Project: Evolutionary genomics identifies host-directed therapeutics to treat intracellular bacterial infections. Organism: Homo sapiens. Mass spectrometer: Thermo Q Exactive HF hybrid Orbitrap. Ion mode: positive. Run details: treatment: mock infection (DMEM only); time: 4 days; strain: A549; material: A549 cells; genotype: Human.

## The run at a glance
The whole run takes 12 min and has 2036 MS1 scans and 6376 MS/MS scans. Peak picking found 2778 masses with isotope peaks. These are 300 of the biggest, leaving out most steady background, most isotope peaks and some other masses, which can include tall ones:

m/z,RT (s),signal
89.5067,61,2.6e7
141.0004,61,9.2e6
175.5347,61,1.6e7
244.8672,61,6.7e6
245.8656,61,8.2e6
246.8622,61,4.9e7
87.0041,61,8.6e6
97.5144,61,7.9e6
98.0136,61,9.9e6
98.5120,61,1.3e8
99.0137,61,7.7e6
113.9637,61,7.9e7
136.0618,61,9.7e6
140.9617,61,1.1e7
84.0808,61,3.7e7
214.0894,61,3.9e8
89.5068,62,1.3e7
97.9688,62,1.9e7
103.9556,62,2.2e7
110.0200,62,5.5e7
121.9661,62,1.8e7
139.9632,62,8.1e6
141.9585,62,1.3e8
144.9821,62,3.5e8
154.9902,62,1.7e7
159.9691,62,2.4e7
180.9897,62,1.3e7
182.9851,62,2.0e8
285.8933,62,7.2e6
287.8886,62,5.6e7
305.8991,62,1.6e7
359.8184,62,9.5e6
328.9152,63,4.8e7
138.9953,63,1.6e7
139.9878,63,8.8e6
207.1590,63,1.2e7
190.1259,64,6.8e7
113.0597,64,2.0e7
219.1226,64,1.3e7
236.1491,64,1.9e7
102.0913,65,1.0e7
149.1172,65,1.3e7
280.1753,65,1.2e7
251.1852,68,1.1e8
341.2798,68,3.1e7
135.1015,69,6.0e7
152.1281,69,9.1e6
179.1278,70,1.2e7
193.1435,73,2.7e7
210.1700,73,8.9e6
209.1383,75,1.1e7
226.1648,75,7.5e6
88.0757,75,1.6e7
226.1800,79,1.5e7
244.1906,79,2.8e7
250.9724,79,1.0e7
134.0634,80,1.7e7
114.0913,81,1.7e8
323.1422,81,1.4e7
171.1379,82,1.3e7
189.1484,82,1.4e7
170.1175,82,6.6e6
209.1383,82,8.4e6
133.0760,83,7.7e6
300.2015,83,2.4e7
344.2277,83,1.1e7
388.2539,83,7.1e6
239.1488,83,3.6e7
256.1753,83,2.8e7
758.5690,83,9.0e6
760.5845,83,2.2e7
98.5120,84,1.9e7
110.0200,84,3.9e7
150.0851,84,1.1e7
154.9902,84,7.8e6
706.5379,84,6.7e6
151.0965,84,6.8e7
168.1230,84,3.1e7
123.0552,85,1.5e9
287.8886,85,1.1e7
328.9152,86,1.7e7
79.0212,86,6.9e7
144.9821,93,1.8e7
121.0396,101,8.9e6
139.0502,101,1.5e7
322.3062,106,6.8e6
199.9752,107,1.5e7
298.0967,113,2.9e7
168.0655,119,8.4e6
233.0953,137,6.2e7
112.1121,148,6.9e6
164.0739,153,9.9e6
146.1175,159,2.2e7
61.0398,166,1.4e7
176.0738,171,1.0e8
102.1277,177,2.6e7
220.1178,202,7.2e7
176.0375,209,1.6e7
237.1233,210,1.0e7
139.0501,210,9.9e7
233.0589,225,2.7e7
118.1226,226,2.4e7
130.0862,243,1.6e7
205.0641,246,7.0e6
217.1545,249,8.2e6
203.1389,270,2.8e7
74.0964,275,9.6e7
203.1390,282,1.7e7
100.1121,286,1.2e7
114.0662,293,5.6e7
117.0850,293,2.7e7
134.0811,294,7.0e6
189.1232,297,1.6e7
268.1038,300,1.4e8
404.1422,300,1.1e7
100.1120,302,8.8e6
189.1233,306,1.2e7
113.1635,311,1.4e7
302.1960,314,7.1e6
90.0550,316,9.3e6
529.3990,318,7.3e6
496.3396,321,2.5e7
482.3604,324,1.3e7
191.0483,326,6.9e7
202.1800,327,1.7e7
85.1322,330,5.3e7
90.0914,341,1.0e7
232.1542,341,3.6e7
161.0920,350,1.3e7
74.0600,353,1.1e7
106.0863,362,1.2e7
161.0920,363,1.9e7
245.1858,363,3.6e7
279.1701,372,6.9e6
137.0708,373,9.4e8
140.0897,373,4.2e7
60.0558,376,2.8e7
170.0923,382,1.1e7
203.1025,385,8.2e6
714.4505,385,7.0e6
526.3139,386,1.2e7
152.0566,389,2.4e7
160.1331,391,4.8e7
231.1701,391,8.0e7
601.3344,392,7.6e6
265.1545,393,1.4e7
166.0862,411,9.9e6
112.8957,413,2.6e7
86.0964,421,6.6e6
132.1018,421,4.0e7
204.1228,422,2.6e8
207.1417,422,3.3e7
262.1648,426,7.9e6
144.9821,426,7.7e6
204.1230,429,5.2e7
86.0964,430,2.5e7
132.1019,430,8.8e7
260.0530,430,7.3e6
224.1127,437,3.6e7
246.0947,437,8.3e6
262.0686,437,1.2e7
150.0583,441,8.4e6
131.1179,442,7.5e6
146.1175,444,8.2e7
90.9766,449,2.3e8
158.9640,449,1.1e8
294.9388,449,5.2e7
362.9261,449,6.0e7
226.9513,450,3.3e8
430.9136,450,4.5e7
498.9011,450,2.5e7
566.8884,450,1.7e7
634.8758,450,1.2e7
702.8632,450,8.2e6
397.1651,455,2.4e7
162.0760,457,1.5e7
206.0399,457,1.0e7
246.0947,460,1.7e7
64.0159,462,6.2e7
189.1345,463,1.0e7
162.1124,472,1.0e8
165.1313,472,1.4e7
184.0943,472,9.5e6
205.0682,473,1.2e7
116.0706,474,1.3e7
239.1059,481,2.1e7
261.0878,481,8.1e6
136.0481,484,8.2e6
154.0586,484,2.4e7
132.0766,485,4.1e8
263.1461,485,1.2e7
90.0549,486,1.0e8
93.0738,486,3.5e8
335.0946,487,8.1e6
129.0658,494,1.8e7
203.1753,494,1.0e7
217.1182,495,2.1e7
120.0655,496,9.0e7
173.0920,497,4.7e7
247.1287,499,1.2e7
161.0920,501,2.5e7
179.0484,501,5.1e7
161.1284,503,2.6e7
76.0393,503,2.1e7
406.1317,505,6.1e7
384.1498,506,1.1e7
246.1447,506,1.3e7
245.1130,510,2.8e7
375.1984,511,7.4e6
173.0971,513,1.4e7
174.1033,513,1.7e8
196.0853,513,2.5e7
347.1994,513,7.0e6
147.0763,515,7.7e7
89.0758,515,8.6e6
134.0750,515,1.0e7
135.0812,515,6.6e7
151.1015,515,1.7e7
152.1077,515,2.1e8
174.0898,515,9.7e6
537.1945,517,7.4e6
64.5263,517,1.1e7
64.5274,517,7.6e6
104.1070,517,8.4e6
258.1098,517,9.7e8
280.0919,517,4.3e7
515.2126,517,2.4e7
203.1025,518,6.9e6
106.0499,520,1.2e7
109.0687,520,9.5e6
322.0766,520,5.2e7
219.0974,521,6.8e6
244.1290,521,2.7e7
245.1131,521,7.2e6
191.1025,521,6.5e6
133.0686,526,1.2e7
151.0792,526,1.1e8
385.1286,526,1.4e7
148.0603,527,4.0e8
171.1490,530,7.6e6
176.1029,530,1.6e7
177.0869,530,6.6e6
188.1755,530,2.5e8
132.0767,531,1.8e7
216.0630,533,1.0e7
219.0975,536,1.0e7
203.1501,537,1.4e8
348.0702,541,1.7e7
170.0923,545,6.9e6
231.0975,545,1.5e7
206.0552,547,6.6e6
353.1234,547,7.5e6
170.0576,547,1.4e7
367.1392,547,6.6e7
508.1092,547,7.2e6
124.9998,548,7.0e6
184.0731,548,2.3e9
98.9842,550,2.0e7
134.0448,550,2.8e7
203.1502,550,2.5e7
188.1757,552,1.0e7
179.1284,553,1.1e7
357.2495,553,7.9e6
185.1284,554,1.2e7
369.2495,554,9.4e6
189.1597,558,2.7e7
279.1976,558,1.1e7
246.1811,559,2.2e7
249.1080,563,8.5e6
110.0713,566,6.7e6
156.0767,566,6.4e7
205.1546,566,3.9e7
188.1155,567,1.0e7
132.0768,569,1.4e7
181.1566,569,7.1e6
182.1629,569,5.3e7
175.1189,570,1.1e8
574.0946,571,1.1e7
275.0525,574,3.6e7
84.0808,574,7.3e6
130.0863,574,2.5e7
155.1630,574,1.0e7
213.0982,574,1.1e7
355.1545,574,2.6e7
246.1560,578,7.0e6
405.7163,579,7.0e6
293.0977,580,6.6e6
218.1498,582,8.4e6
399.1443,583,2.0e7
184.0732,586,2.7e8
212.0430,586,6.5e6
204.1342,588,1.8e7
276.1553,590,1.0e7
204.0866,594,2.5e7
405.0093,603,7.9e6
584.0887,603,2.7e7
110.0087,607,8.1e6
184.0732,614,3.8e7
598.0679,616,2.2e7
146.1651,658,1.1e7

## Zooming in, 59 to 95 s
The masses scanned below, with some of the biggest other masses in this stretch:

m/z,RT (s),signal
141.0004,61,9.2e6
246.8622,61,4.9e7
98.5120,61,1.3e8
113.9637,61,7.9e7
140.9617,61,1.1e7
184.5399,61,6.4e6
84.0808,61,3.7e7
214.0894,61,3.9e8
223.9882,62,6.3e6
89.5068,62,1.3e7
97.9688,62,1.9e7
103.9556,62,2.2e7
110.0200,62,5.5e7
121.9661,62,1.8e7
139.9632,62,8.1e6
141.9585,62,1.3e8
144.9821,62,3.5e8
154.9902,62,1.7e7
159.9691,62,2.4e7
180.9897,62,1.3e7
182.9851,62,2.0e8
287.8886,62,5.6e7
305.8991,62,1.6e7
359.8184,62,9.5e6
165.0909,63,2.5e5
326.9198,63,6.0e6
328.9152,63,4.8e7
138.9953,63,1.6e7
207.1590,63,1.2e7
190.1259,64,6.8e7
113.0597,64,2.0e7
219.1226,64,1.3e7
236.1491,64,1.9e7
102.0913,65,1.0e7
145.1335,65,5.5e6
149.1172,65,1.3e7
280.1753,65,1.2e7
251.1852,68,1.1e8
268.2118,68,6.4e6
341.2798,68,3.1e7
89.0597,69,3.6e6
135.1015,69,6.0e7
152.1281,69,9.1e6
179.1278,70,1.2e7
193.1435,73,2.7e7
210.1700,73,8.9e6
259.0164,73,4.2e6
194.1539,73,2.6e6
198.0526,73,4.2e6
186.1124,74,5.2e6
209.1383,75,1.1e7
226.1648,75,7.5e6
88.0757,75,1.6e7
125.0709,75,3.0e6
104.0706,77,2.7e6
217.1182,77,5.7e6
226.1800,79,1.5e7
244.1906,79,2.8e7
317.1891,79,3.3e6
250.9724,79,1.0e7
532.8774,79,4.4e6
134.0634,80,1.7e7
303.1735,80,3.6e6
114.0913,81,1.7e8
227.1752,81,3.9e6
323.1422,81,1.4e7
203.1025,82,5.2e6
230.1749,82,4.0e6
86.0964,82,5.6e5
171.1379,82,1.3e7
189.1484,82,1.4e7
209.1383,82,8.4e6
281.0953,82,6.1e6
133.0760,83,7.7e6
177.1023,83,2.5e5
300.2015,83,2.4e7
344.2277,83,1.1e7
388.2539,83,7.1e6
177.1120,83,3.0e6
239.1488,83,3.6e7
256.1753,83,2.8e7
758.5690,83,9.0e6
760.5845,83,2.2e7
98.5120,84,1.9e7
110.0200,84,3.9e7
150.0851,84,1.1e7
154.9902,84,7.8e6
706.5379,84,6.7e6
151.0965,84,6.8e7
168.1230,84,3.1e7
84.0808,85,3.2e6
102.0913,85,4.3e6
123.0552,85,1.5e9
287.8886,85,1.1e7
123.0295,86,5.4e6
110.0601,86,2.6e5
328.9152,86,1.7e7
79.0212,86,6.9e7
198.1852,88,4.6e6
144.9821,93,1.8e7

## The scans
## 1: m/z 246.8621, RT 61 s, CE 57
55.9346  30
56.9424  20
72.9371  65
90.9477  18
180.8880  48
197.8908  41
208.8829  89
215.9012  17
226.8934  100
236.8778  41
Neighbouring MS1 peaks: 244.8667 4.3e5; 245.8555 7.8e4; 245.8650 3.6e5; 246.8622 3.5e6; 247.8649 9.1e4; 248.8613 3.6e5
Likely inorganic or metal-containing ion. Confidence 0.80.

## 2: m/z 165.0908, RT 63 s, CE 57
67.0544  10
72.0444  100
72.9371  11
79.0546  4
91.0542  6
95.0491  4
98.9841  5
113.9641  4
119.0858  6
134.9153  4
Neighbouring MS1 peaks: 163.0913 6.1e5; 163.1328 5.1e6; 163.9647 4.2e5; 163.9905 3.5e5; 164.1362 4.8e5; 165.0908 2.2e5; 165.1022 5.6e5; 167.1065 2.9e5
Tentative composition C10H13O2+. Much of the strong signal is not assigned to this ion. The spectrum may be mixed.

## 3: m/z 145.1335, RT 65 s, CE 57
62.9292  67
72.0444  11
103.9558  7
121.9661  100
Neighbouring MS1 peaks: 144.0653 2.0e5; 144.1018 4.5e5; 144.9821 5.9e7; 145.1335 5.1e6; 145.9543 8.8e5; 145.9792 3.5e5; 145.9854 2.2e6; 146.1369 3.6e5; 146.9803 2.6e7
Ion formula C7H17N2O+; adduct and structure open. This ion alone may not settle the call. Much of the strong signal is not assigned to this ion. The spectrum may be mixed.

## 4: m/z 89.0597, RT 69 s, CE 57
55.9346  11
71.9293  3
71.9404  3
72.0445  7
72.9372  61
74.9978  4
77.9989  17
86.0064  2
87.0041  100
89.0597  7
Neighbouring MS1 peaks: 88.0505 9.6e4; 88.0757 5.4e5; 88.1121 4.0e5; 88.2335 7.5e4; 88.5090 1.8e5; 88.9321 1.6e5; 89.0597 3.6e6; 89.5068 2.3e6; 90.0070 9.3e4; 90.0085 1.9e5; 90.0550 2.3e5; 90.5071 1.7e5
Ion formula C4H9O2+; adduct and structure open. Possibly formed in the source. Much of the strong signal is not assigned to this ion.

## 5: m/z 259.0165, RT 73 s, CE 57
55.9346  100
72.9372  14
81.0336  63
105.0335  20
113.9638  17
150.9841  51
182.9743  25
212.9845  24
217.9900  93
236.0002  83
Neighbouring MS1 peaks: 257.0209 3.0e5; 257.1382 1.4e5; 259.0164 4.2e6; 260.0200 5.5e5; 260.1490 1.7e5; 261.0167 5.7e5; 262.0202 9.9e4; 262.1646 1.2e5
Likely inorganic or metal-containing ion. Confidence 0.80.

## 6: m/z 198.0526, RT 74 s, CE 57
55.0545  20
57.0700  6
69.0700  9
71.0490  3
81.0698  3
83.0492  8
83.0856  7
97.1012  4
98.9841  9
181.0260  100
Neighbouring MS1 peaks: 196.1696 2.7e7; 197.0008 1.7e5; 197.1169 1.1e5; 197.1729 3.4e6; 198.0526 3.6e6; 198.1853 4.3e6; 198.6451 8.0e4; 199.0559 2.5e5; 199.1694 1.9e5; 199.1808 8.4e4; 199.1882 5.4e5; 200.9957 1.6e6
Ion formula C5H13NO5P+; adduct and structure open. This ion alone may not settle the call. Confidence 0.94.
Peak assignments: 55.0545 = C4H7+ | 57.0700 = C4H9+ | 69.0700 = C5H9+ | 83.0492 = C5H7O+ | 98.9841 = H4O4P+ (C5H9NO lost) | 181.0260 = C5H10O5P+ (NH3 lost)

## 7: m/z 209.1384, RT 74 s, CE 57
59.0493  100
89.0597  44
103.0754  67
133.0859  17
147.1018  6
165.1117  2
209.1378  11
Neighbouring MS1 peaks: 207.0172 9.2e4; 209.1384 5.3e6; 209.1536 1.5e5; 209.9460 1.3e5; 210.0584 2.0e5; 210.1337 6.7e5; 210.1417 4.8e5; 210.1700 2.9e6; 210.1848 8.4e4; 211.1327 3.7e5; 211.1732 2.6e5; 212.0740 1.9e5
Ion formula C9H21O5+; adduct and structure open. Confidence 1.00. Class: Organooxygen compounds.
Peak assignments: 59.0493 = C3H7O+ | 89.0597 = C4H9O2+ | 103.0754 = C5H11O2+ | 133.0859 = C6H13O3+ (C3H8O2 lost) | 147.1018 = C7H15O3+ (C2H6O2 lost) | 209.1378 = C9H21O5+ precursor

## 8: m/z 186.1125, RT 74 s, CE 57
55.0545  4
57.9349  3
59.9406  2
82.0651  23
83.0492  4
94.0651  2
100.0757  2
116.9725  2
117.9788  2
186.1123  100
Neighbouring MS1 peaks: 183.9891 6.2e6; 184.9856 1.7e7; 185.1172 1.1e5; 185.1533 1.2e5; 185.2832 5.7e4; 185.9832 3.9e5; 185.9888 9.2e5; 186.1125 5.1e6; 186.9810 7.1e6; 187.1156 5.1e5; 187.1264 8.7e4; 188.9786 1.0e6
C9H16NO3+; most likely C9H15NO3 as [M+H]+. No structure assigned. Confidence 0.73.
Peak assignments: 55.0545 = C4H7+ | 82.0651 = C5H8N+ | 83.0492 = C5H7O+ | 94.0651 = C6H8N+ (C3H8O3 lost) | 100.0757 = C5H10NO+ (C4H6O2 lost) | 186.1123 = C9H16NO3+ precursor

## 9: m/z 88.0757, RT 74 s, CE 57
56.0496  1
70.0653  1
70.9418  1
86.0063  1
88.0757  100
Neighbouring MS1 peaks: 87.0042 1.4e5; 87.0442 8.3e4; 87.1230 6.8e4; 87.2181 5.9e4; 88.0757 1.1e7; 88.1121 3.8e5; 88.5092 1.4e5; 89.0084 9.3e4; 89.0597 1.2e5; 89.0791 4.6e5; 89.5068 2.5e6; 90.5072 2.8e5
C4H10NO+; most likely C4H9NO as [M+H]+. No structure assigned. Confidence 0.94.
Peak assignments: 56.0496 = C3H6N+ (CH4O lost) | 70.0653 = C4H8N+ (H2O lost) | 88.0757 = C4H10NO+ precursor
Ranked candidates for C4H9NO [M+H]+: Dimethylacetamide, CC(=O)N(C)C, p=0.26 | Isobutyramide, CC(C)C(N)=O, p=0.04 | Butyramide, CCCC(N)=O, p=0.04 | butanal oxime, CCCC=NO, p=0.03 | other, p=0.63

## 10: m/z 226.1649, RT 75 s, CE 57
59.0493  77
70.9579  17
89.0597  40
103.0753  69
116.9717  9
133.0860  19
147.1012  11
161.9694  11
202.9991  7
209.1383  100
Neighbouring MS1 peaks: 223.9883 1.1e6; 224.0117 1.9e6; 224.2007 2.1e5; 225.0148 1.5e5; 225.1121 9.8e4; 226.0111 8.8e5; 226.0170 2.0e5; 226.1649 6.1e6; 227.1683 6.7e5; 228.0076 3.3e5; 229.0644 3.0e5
Likely COCCOCCOCCOCCO (C9H20O5, [M+NH4]+). Confidence 0.79. Class: Organooxygen compounds.
Peak assignments: 59.0493 = C3H7O+ | 89.0597 = C4H9O2+ | 103.0753 = C5H11O2+ (piece *CCOCCOC) | 133.0860 = C6H13O3+ | 147.1012 = C7H15O3+ (piece *CCOCCOCCOC) | 209.1383 = C9H21O5+ (NH3 lost)
Ranked candidates for C9H20O5 [M+NH4]+: COCCOCCOCCOCCO, p=0.79 | other, p=0.21

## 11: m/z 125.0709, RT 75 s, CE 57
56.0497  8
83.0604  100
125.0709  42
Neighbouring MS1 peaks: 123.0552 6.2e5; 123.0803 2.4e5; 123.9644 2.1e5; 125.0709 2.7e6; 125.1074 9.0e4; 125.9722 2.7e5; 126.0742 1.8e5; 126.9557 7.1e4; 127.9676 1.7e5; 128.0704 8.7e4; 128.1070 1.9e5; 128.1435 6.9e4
C6H9N2O+; most likely C6H8N2O as [M+H]+. No structure assigned. Confidence 0.79.
Peak assignments: 56.0497 = C3H6N+ (C3H3NO lost) | 83.0604 = C4H7N2+ (C2H2O lost) | 125.0709 = C6H9N2O+ precursor

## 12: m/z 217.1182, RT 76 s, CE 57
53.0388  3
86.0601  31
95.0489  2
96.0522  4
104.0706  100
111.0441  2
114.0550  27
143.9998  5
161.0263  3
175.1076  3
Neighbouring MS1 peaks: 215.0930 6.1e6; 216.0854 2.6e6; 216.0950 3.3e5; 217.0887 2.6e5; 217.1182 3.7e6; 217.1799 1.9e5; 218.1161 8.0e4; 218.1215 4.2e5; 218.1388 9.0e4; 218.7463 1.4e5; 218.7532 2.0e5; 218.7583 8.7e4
C9H17N2O4+; most likely C9H16N2O4 as [M+H]+. No structure assigned. Confidence 0.99. Class: Carboxylic acids and derivatives.
Peak assignments: 86.0601 = C4H8NO+ | 104.0706 = C4H10NO2+ | 114.0550 = C5H8NO2+
Ranked candidates for C9H16N2O4 [M+H]+: methyl (2S)-2-[[(2S)-2-acetamidopropanoyl]amino]propanoate, COC(=O)C(C)NC(=O)C(C)NC(C)=O, p=0.11 | ethyl 2-(2-acetamidopropanoylamino)acetate, CCOC(=O)CNC(=O)C(C)NC(C)=O, p=0.05 | other, p=0.84

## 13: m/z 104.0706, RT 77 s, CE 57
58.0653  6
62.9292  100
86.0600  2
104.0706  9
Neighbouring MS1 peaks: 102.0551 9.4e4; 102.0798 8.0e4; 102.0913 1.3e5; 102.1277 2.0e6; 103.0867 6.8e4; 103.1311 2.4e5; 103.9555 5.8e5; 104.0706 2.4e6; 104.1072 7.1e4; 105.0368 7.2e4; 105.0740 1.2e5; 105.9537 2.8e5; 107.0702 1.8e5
Elutes with scan 12, whose fragments include this mass, so it may be a piece broken off in the ion source. From this scan alone: Ion formula C4H10NO2+; adduct and structure open. Possibly formed in the source. Much of the strong signal is not assigned to this ion.

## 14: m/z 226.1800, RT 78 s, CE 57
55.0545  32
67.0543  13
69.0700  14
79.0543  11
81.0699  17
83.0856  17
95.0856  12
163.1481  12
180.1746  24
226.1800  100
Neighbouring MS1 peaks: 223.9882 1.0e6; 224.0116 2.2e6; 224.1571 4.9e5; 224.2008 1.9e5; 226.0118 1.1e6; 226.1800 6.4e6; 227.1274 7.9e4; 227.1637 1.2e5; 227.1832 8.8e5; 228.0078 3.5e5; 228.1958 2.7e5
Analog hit: FA 13:1;O2 | [M+H-H2O]+ | delta -0.9840 | +HN -O. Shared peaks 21, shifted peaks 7. Ion formula C13H24NO2+. Suggests O replaced by NH (such as acid to amide). Treat the relationship as a lead only.
Peak assignments: 55.0545 = C4H7+ | 67.0543 = C5H7+ | 69.0700 = C5H9+ | 79.0543 = C6H7+ | 81.0699 = C6H9+ | 83.0856 = C6H11+ | 95.0856 = C7H11+ | 163.1481 = C12H19+ (CH5NO2 lost) | 180.1746 = C12H22N+ (CH2O2 lost) | 226.1800 = C13H24NO2+ precursor

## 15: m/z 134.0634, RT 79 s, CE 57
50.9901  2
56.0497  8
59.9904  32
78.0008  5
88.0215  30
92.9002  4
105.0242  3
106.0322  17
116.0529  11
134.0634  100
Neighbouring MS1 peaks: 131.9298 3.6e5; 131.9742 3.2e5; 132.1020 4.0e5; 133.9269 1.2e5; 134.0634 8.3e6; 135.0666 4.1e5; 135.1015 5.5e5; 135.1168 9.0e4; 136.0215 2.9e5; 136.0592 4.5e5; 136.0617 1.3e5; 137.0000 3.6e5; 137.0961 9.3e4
C5H12NOS+; most likely C5H11NOS as [M+H]+. No structure assigned. Confidence 0.98.
Peak assignments: 50.9901 = H3OS+ (C5H9N lost) | 56.0497 = C3H6N+ (C2H6OS lost) | 59.9904 = CH2NS+ (C4H10O lost) | 78.0008 = CH4NOS+ (C4H8 lost) | 88.0215 = C3H6NS+ (C2H6O lost) | 106.0322 = C3H8NOS+ (C2H4 lost) | 116.0529 = C5H10NS+ (H2O lost) | 134.0634 = C5H12NOS+ precursor

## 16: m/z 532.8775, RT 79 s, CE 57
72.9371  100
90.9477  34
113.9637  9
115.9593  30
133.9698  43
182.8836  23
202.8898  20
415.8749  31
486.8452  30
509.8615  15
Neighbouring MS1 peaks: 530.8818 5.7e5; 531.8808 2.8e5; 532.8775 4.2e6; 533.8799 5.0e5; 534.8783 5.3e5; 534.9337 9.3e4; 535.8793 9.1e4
Likely inorganic or metal-containing ion. Confidence 0.80.

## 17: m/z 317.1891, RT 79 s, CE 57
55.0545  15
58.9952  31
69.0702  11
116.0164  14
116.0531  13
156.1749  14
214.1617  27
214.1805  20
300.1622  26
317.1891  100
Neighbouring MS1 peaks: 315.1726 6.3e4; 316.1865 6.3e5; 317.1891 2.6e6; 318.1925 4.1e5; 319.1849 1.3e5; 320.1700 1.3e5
C15H29N2O3S+; most likely C15H28N2O3S as [M+H]+. No structure assigned. Confidence 0.95. Class: Carboxylic acids and derivatives.
Peak assignments: 55.0545 = C4H7+ | 58.9952 = C2H3S+ | 69.0702 = C5H9+ | 116.0164 = C4H6NOS+ | 116.0531 = C5H10NS+ | 156.1749 = C10H22N+ | 214.1617 = C12H24NS+ | 214.1805 = C12H24NO2+ | 300.1622 = C15H26NO3S+ (NH3 lost) | 317.1891 = C15H29N2O3S+ precursor
Ranked candidates for C15H28N2O3S [M+H]+: CCCCCCCCCC1NC(C(=O)NCC(=O)O)CS1 (in silico), p=0.22 | other, p=0.78

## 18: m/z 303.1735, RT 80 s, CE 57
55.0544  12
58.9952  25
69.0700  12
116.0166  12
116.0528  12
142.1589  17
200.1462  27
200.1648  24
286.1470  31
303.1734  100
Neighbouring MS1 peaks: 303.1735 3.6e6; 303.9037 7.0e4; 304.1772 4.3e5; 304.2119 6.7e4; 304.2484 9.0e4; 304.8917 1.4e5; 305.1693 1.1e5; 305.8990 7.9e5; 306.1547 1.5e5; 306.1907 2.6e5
[M+H]+ of C14H26N2O3S; a weak lead is 2-[(2-octyl-1,3-thiazolidine-4-carbonyl)amino]acetic acid, CCCCCCCCC1NC(C(=O)NCC(=O)O)CS1 or something close to it. Confidence 0.70. Class: Carboxylic acids and derivatives.
Peak assignments: 55.0544 = C4H7+ | 58.9952 = C2H3S+ | 69.0700 = C5H9+ | 116.0166 = C4H6NOS+ | 116.0528 = C5H10NS+ | 142.1589 = C9H20N+ | 200.1462 = C11H22NS+ | 200.1648 = C11H22NO2+ | 286.1470 = C14H24NO3S+ (NH3 lost) | 303.1734 = C14H27N2O3S+ precursor

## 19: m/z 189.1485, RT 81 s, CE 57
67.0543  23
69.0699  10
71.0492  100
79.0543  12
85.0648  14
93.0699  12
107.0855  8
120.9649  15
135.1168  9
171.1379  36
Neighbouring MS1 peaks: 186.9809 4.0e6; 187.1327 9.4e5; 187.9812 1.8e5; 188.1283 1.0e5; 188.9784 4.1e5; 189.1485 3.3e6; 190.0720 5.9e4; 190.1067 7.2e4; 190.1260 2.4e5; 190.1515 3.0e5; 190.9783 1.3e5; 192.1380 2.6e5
C10H21O3+; most likely C10H20O3 as [M+H]+. No structure assigned. Confidence 0.93.
Peak assignments: 67.0543 = C5H7+ | 69.0699 = C5H9+ | 71.0492 = C4H7O+ | 79.0543 = C6H7+ | 85.0648 = C5H9O+ | 93.0699 = C7H9+ | 107.0855 = C8H11+ | 135.1168 = C10H15+ (3 H2O lost) | 171.1379 = C10H19O2+ (H2O lost)
Ranked candidates for C10H20O3 [M+H]+: 10-Hydroxydecanoic acid, O=C(O)CCCCCCCCCO, p=0.06 | 2,6-Dimethyl-7-octene-2,3,6-triol, C=CC(C)(O)CCC(O)C(C)(C)O, p=0.04 | other, p=0.90

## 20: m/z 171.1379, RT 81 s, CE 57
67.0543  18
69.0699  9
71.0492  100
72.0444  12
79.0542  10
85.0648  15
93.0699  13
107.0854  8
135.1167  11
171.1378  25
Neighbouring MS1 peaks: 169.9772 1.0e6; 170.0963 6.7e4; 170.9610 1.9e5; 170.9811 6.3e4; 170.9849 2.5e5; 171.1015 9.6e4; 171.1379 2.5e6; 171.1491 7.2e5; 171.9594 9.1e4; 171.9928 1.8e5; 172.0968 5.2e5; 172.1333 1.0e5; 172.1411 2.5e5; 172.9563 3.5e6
Elutes with scan 19, and together they fit one molecule, C10H20O3, as [M+H]+ there and [M+H-H2O]+ here. The ion is then C10H19O2+.
Peak assignments: 67.0543 = C5H7+ | 69.0699 = C5H9+ | 71.0492 = C4H7O+ | 79.0542 = C6H7+ | 85.0648 = C5H9O+ (C5H10O lost) | 93.0699 = C7H9+ | 107.0854 = C8H11+ | 135.1167 = C10H15+ (2 H2O lost) | 171.1378 = C10H19O2+ precursor

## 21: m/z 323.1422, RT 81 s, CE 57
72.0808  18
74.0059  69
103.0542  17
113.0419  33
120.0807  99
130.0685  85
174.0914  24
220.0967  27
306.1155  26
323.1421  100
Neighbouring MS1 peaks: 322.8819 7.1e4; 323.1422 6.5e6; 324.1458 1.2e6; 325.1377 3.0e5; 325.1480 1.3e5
C16H23N2O3S+; most likely C16H22N2O3S as [M+H]+. No structure assigned. Confidence 0.97. Class: Carboxylic acids and derivatives.
Peak assignments: 72.0808 = C4H10N+ | 74.0059 = C2H4NS+ | 103.0542 = C8H7+ | 113.0419 = C6H9S+ | 120.0807 = C8H10N+ | 130.0685 = C6H12NS+ | 174.0914 = C11H12NO+ | 220.0967 = C12H14NO3+ | 306.1155 = C16H20NO3S+ (NH3 lost) | 323.1421 = C16H23N2O3S+ precursor

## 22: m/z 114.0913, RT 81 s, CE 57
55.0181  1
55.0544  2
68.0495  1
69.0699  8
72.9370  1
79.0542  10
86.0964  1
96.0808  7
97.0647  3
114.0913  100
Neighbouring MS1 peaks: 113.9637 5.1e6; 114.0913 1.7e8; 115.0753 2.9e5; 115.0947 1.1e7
Ion formula C6H12NO+; adduct and structure open. Confidence 1.00.
Peak assignments: 55.0181 = C3H3O+ (C3H9N lost) | 55.0544 = C4H7+ (C2H5NO lost) | 68.0495 = C4H6N+ (C2H6O lost) | 69.0699 = C5H9+ (CH3NO lost) | 79.0542 = C6H7+ (H2O + NH3 lost) | 86.0964 = C5H12N+ (CO lost) | 96.0808 = C6H10N+ (H2O lost) | 97.0647 = C6H9O+ (NH3 lost) | 114.0913 = C6H12NO+ precursor

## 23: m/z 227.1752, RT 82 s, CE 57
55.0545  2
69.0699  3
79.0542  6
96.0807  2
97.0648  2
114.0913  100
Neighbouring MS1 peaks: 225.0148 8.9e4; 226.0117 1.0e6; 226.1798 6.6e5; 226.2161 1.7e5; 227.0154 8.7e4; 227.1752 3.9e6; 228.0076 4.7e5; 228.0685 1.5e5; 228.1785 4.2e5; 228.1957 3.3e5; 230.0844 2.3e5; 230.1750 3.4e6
Ion formula C12H23N2O2+; adduct and structure open. Confidence 0.99.
Peak assignments: 79.0542 = C6H7+ | 114.0913 = C6H12NO+

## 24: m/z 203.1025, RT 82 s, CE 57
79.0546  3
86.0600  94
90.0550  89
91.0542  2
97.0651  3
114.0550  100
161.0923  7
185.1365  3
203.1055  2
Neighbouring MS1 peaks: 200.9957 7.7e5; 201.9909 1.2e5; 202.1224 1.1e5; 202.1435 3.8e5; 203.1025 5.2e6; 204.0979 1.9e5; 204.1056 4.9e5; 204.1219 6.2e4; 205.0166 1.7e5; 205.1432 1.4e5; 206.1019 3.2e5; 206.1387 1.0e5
C8H15N2O4+; most likely C8H14N2O4 as [M+H]+. No structure assigned. Confidence 0.99. Class: Carboxylic acids and derivatives.
Peak assignments: 86.0600 = C4H8NO+ | 90.0550 = C3H8NO2+ | 114.0550 = C5H8NO2+ (C3H7NO2 lost) | 161.0923 = C6H13N2O3+ (C2H2O lost)
Ranked candidates for C8H14N2O4 [M+H]+: 2-[[(2S)-2-acetamidopropanoyl]amino]propanoic acid, CC(=O)NC(C)C(=O)NC(C)C(=O)O, p=0.32 | other, p=0.68

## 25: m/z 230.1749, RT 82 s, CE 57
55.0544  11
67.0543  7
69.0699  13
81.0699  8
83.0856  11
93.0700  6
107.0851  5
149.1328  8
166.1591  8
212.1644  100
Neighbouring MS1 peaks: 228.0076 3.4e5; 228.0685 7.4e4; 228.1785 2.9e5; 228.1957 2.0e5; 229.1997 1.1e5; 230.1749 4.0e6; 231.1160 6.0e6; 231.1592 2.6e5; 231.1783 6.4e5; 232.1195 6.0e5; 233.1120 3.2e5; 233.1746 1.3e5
C12H24NO3+; most likely C12H23NO3 as [M+H]+. No structure assigned. Confidence 0.94. Class: Fatty Acyls.
Peak assignments: 55.0544 = C4H7+ | 67.0543 = C5H7+ | 69.0699 = C5H9+ | 81.0699 = C6H9+ | 83.0856 = C6H11+ | 93.0700 = C7H9+ | 107.0851 = C8H11+ | 149.1328 = C11H17+ | 166.1591 = C11H20N+ (CH2O2 + H2O lost) | 212.1644 = C12H22NO2+ (H2O lost)
Ranked candidates for C12H23NO3 [M+H]+: 12-amino-12-oxododecanoic acid, NC(=O)CCCCCCCCCCC(=O)O (in silico), p=0.21 | other, p=0.79

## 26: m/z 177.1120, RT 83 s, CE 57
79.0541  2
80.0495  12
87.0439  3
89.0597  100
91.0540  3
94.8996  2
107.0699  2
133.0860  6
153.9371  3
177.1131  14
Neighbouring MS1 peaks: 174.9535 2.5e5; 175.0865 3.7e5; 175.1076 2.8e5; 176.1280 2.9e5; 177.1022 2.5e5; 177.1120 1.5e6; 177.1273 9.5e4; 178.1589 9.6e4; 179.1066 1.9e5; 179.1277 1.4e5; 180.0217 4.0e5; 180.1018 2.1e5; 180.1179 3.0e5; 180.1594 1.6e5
Ion formula C8H17O4+; adduct and structure open. Confidence 1.00.
Peak assignments: 89.0597 = C4H9O2+ (C4H8O2 lost) | 133.0860 = C6H13O3+ (C2H4O lost) | 177.1131 = C8H17O4+ precursor

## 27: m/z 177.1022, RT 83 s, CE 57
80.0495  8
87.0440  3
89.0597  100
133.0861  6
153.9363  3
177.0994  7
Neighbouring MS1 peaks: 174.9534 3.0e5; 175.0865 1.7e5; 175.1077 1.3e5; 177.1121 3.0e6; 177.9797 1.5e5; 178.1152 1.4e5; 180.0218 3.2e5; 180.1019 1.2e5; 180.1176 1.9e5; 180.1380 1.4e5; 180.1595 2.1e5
Tentative composition C10H13N2O+. This ion alone may not settle the call. Much of the strong signal is not assigned to this ion. The spectrum may be mixed.

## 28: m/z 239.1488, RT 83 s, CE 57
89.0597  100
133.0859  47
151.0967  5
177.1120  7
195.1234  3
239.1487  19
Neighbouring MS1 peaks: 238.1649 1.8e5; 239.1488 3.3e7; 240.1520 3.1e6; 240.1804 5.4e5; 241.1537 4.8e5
Ion formula C10H23O6+; adduct and structure open. Confidence 1.00. Class: Organooxygen compounds.
Peak assignments: 89.0597 = C4H9O2+ | 133.0859 = C6H13O3+ | 151.0967 = C6H15O4+ (C4H8O2 lost) | 177.1120 = C8H17O4+ (C2H6O2 lost) | 239.1487 = C10H23O6+ precursor

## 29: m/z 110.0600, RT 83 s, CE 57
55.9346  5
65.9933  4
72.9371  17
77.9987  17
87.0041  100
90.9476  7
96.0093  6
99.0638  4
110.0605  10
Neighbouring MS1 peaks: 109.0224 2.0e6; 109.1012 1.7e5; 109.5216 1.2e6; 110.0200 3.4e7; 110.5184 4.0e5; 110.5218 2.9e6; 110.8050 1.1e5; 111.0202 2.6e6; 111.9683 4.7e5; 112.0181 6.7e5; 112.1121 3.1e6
Tentative composition C6H8NO+. Much of the strong signal is not assigned to this ion. The spectrum may be mixed.

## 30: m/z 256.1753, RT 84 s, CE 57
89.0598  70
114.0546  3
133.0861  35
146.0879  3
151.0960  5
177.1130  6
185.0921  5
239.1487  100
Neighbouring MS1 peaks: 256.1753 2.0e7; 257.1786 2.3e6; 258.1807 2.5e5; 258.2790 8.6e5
C10H22O6, seen as [M+NH4]+; assigned to pentaethylene glycol, OCCOCCOCCOCCOCCO. Confidence 0.91. Class: Organooxygen compounds.
Peak assignments: 89.0598 = C4H9O2+ (piece *CCOCCO) | 133.0861 = C6H13O3+ (piece *CCOCCOCCO) | 151.0960 = C6H15O4+ (piece *OCCOCCOCCO) | 177.1130 = C8H17O4+ (piece *CCOCCOCCOCCO) | 239.1487 = C10H23O6+ (NH3 lost)
Ranked candidates for C10H22O6 [M+NH4]+: pentaethylene glycol, OCCOCCOCCOCCOCCO, p=0.91 | other, p=0.09

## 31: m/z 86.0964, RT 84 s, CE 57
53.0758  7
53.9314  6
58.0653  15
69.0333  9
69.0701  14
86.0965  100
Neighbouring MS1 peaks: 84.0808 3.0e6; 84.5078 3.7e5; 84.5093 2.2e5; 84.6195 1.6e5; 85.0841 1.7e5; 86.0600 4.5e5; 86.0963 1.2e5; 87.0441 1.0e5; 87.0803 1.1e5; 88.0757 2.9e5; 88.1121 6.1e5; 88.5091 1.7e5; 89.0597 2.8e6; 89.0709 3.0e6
C5H12N+; most likely C5H11N as [M+H]+. No structure assigned. Confidence 0.91.
Peak assignments: 58.0653 = C3H8N+ (C2H4 lost) | 69.0701 = C5H9+ (NH3 lost) | 86.0965 = C5H12N+ precursor
Ranked candidates for C5H11N [M+H]+: 2-ethyl-3-methylaziridine, CCC1NC1C, p=0.33 | Piperidine, C1CCNCC1, p=0.17 | 3-methylbut-3-en-2-amine, C=C(C)C(C)N, p=0.08 | other, p=0.42

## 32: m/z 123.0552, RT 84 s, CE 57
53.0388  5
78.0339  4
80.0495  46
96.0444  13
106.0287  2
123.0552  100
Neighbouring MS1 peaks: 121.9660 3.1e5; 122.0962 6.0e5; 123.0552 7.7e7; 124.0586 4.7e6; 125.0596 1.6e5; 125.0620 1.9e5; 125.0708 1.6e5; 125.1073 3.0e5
Level 2: Nicotinamide | C6H6N2O | [M+H]+ | NC(=O)c1cccnc1. (Pyridines and derivatives).
Peak assignments: 53.0388 = C4H5+ (C2H2N2O lost) | 78.0339 = C5H4N+ (CH3NO lost) | 80.0495 = C5H6N+ (HNCO lost) | 96.0444 = C5H6NO+ (HCN lost) | 106.0287 = C6H4NO+ (NH3 lost) | 123.0552 = C6H7N2O+ precursor

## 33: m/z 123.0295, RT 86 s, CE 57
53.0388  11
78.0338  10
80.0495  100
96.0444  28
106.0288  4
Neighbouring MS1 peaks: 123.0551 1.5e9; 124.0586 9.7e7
Low-mass fragments fit 78.0338 C5H4N+, 53.0388 C4H5+. The spectrum may be mixed.

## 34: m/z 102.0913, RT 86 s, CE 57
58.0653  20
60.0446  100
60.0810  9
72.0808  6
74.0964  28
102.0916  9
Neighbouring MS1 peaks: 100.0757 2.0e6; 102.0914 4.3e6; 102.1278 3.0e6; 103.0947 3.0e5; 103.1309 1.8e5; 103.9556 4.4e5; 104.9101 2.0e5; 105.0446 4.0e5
Tentative composition C5H12NO+. Confidence 0.81.
Peak assignments: 58.0653 = C3H8N+ (C2H4O lost) | 60.0446 = C2H6NO+ (C3H6 lost) | 60.0810 = C3H10N+ (C2H2O lost) | 72.0808 = C4H10N+ (CH2O lost) | 74.0964 = C4H12N+ (CO lost) | 102.0916 = C5H12NO+ precursor

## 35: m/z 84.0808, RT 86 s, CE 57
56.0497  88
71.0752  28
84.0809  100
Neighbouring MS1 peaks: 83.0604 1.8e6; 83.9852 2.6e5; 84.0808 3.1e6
Ion formula C5H10N+; adduct and structure open. Possibly formed in the source. Confidence 0.98.
Peak assignments: 56.0497 = C3H6N+ (C2H4 lost) | 84.0809 = C5H10N+ precursor

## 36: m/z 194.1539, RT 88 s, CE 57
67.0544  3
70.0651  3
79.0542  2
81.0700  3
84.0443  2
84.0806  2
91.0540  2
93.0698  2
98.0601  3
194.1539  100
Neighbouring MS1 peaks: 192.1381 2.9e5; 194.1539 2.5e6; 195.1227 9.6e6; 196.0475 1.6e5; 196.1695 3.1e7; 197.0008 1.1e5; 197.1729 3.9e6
C12H20NO+; most likely C12H19NO as [M+H]+. No structure assigned. Confidence 0.86.
Peak assignments: 67.0544 = C5H7+ | 70.0651 = C4H8N+ | 79.0542 = C6H7+ | 81.0700 = C6H9+ | 84.0443 = C4H6NO+ | 84.0806 = C5H10N+ | 91.0540 = C7H7+ | 93.0698 = C7H9+ | 98.0601 = C5H8NO+ (C7H12 lost) | 194.1539 = C12H20NO+ precursor
Ranked candidates for C12H19NO [M+H]+: 1-azatricyclo[7.3.1.05,13]tridecan-2-one, O=C1CCC2CCCC3CCCN1C32, p=0.15 | 4-methyl-9-azatricyclo[7.3.0.03,5]dodecan-8-one, CC1C2CCC(=O)N3CCCC3CC12, p=0.06 | C=CCC1CCCC(=O)N2CCCC12, p=0.05 | other, p=0.74

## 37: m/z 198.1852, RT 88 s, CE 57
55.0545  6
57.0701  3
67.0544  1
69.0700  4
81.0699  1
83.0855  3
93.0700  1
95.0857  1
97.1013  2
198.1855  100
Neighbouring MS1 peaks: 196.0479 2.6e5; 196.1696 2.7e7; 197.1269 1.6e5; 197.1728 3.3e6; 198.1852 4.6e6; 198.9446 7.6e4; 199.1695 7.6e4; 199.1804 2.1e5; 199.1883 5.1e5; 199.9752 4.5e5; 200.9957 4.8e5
[M+H]+ of C12H23NO; a weak lead is Azacyclotridecan-2-one, O=C1CCCCCCCCCCCN1 or something close to it. Confidence 0.50.
Peak assignments: 55.0545 = C4H7+ | 57.0701 = C4H9+ | 67.0544 = C5H7+ | 69.0700 = C5H9+ | 81.0699 = C6H9+ | 83.0855 = C6H11+ | 93.0700 = C7H9+ | 95.0857 = C7H11+ | 97.1013 = C7H13+ | 198.1855 = C12H24NO+ precursor
Ranked candidates for C12H23NO [M+H]+: Azacyclotridecan-2-one, O=C1CCCCCCCCCCCN1, p=0.39 | other, p=0.61

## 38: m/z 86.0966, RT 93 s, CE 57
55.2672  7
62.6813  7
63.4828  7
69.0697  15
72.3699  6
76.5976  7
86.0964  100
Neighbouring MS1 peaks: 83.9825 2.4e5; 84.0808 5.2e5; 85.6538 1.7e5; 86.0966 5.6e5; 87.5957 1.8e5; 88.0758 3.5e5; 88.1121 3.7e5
Ion formula C5H12N+; adduct and structure open. A better scan would help confirm this.

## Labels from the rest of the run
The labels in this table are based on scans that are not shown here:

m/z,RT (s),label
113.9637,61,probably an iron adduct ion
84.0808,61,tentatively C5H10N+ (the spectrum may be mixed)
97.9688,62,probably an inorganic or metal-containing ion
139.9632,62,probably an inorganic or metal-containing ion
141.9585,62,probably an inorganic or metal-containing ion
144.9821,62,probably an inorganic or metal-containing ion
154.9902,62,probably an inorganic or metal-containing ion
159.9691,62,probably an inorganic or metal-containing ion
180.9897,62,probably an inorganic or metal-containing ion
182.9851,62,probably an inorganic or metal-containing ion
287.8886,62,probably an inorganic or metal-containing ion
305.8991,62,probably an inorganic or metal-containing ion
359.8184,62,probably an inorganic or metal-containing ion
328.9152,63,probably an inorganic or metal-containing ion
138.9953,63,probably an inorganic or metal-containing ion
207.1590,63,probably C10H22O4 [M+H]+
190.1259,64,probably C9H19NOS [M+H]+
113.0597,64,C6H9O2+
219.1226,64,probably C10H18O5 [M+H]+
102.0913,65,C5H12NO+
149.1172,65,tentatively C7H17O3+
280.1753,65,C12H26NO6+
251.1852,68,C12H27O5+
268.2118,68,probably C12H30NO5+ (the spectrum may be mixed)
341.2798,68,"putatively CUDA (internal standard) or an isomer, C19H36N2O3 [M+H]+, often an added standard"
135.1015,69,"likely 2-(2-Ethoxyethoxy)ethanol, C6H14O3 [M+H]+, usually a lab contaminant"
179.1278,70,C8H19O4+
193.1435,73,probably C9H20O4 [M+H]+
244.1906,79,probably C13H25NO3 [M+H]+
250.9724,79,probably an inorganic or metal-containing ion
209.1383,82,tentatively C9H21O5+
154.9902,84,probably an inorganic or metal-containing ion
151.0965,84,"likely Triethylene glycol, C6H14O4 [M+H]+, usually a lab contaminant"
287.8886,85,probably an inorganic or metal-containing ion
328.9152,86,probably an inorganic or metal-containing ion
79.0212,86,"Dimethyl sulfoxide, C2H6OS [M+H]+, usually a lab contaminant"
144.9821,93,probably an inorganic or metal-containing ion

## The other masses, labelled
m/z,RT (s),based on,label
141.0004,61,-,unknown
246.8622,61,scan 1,probably an inorganic or metal-containing ion
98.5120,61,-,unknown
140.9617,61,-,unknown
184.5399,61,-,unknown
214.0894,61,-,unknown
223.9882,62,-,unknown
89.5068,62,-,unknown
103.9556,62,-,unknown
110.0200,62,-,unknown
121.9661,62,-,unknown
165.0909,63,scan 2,tentatively C10H13O2+ (the spectrum may be mixed)
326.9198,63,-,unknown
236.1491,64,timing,probably [M+NH4]+ of the molecule that gives 219.1226 (C10H18O5)
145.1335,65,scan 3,probably C7H17N2O+ (the spectrum may be mixed)
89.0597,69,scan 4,probably C4H9O2+ (the spectrum may be mixed)
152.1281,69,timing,"probably [M+NH4]+ of the molecule that gives 135.1015 (likely 2-(2-Ethoxyethoxy)ethanol), usually a lab contaminant"
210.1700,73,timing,probably [M+NH4]+ of the molecule that gives 193.1435 (C9H20O4)
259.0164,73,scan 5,probably an inorganic or metal-containing ion
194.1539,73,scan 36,probably C12H19NO [M+H]+
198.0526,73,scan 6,probably C5H13NO5P+
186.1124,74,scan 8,probably C9H15NO3 [M+H]+
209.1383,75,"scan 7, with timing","probably [M+H]+ of the molecule that gives 226.1648 (likely COCCOCCOCCOCCO), usually a lab contaminant"
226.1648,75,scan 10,"likely COCCOCCOCCOCCO, C9H20O5 [M+NH4]+, usually a lab contaminant"
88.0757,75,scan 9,probably C4H9NO [M+H]+
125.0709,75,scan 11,probably C6H8N2O [M+H]+
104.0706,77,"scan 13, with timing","C4H10NO2+, probably an in-source fragment of the molecule that gives 217.1182 (C9H16N2O4)"
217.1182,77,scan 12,probably C9H16N2O4 [M+H]+
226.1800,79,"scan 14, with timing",probably [M+H-H2O]+ of the molecule that gives 244.1906 (C13H25NO3)
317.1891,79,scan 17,probably C15H28N2O3S [M+H]+
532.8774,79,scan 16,probably an inorganic or metal-containing ion
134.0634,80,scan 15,probably C5H11NOS [M+H]+
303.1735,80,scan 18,"tentatively 2-[(2-octyl-1,3-thiazolidine-4-carbonyl)amino]acetic acid or an isomer, C14H26N2O3S [M+H]+"
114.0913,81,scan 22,C6H12NO+
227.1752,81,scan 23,C12H23N2O2+
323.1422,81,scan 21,probably C16H22N2O3S [M+H]+
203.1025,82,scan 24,probably C8H14N2O4 [M+H]+
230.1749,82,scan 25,probably C12H23NO3 [M+H]+
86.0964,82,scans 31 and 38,probably C5H11N [M+H]+
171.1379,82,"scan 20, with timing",probably [M+H-H2O]+ of the molecule that gives 189.1484 (C10H20O3)
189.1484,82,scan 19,probably C10H20O3 [M+H]+
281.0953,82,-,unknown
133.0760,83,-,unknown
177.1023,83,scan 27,tentatively C10H13N2O+ (the spectrum may be mixed)
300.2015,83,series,"likely a PEG-type polymer or detergent, in a series 44.026 Da apart in neutral mass"
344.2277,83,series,"likely a PEG-type polymer or detergent, in a series 44.026 Da apart in neutral mass"
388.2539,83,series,"likely a PEG-type polymer or detergent, in a series 44.026 Da apart in neutral mass"
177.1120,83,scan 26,C8H17O4+
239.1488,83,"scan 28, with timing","probably [M+H]+ of the molecule that gives 256.1753 (pentaethylene glycol), usually a lab contaminant"
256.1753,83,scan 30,"pentaethylene glycol, C10H22O6 [M+NH4]+, usually a lab contaminant"
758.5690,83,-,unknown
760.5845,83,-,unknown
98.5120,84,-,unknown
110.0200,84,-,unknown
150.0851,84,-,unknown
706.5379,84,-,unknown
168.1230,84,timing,"probably [M+NH4]+ of the molecule that gives 151.0965 (likely Triethylene glycol), usually a lab contaminant"
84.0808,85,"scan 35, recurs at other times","probably C5H10N+ (perhaps background, or a peak's tail)"
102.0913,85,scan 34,tentatively C5H12NO+
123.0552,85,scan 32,"putatively Nicotinamide, C6H6N2O [M+H]+"
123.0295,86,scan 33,unknown
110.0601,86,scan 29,tentatively C6H8NO+ (the spectrum may be mixed)
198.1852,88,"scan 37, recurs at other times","tentatively Azacyclotridecan-2-one or an isomer, C12H23NO [M+H]+, usually a lab contaminant (perhaps background, or a peak's tail)"

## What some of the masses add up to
- At 64 s, 2 masses probably come from one molecule, C10H18O5: 219.1226 [M+H]+ and 236.1491 [M+NH4]+.
- At 69 s, 2 masses probably come from one molecule, likely 2-(2-Ethoxyethoxy)ethanol (C6H14O3), usually a lab contaminant: 135.1015 [M+H]+ and 152.1281 [M+NH4]+.
- At 73 s, 2 masses probably come from one molecule, C9H20O4: 193.1435 [M+H]+ and 210.1700 [M+NH4]+.
- At 75 s, 2 masses probably come from one molecule, likely COCCOCCOCCOCCO (C9H20O5), usually a lab contaminant: 226.1648 [M+NH4]+ and 209.1383 [M+H]+.
- At 77 s, 2 masses probably come from one molecule, C9H16N2O4: 217.1182 [M+H]+ and 104.0706 fragment.
- At 79 s, 2 masses probably come from one molecule, C13H25NO3: 244.1906 [M+H]+ and 226.1800 [M+H-H2O]+.
- At 82 s, 2 masses probably come from one molecule, C10H20O3: 189.1484 [M+H]+ and 171.1379 [M+H-H2O]+.
- At 83 s, 2 masses probably come from one molecule, pentaethylene glycol (C10H22O6), usually a lab contaminant: 256.1753 [M+NH4]+ and 239.1488 [M+H]+.
- At 84 s, 2 masses probably come from one molecule, likely Triethylene glycol (C6H14O4), usually a lab contaminant: 151.0965 [M+H]+ and 168.1230 [M+NH4]+.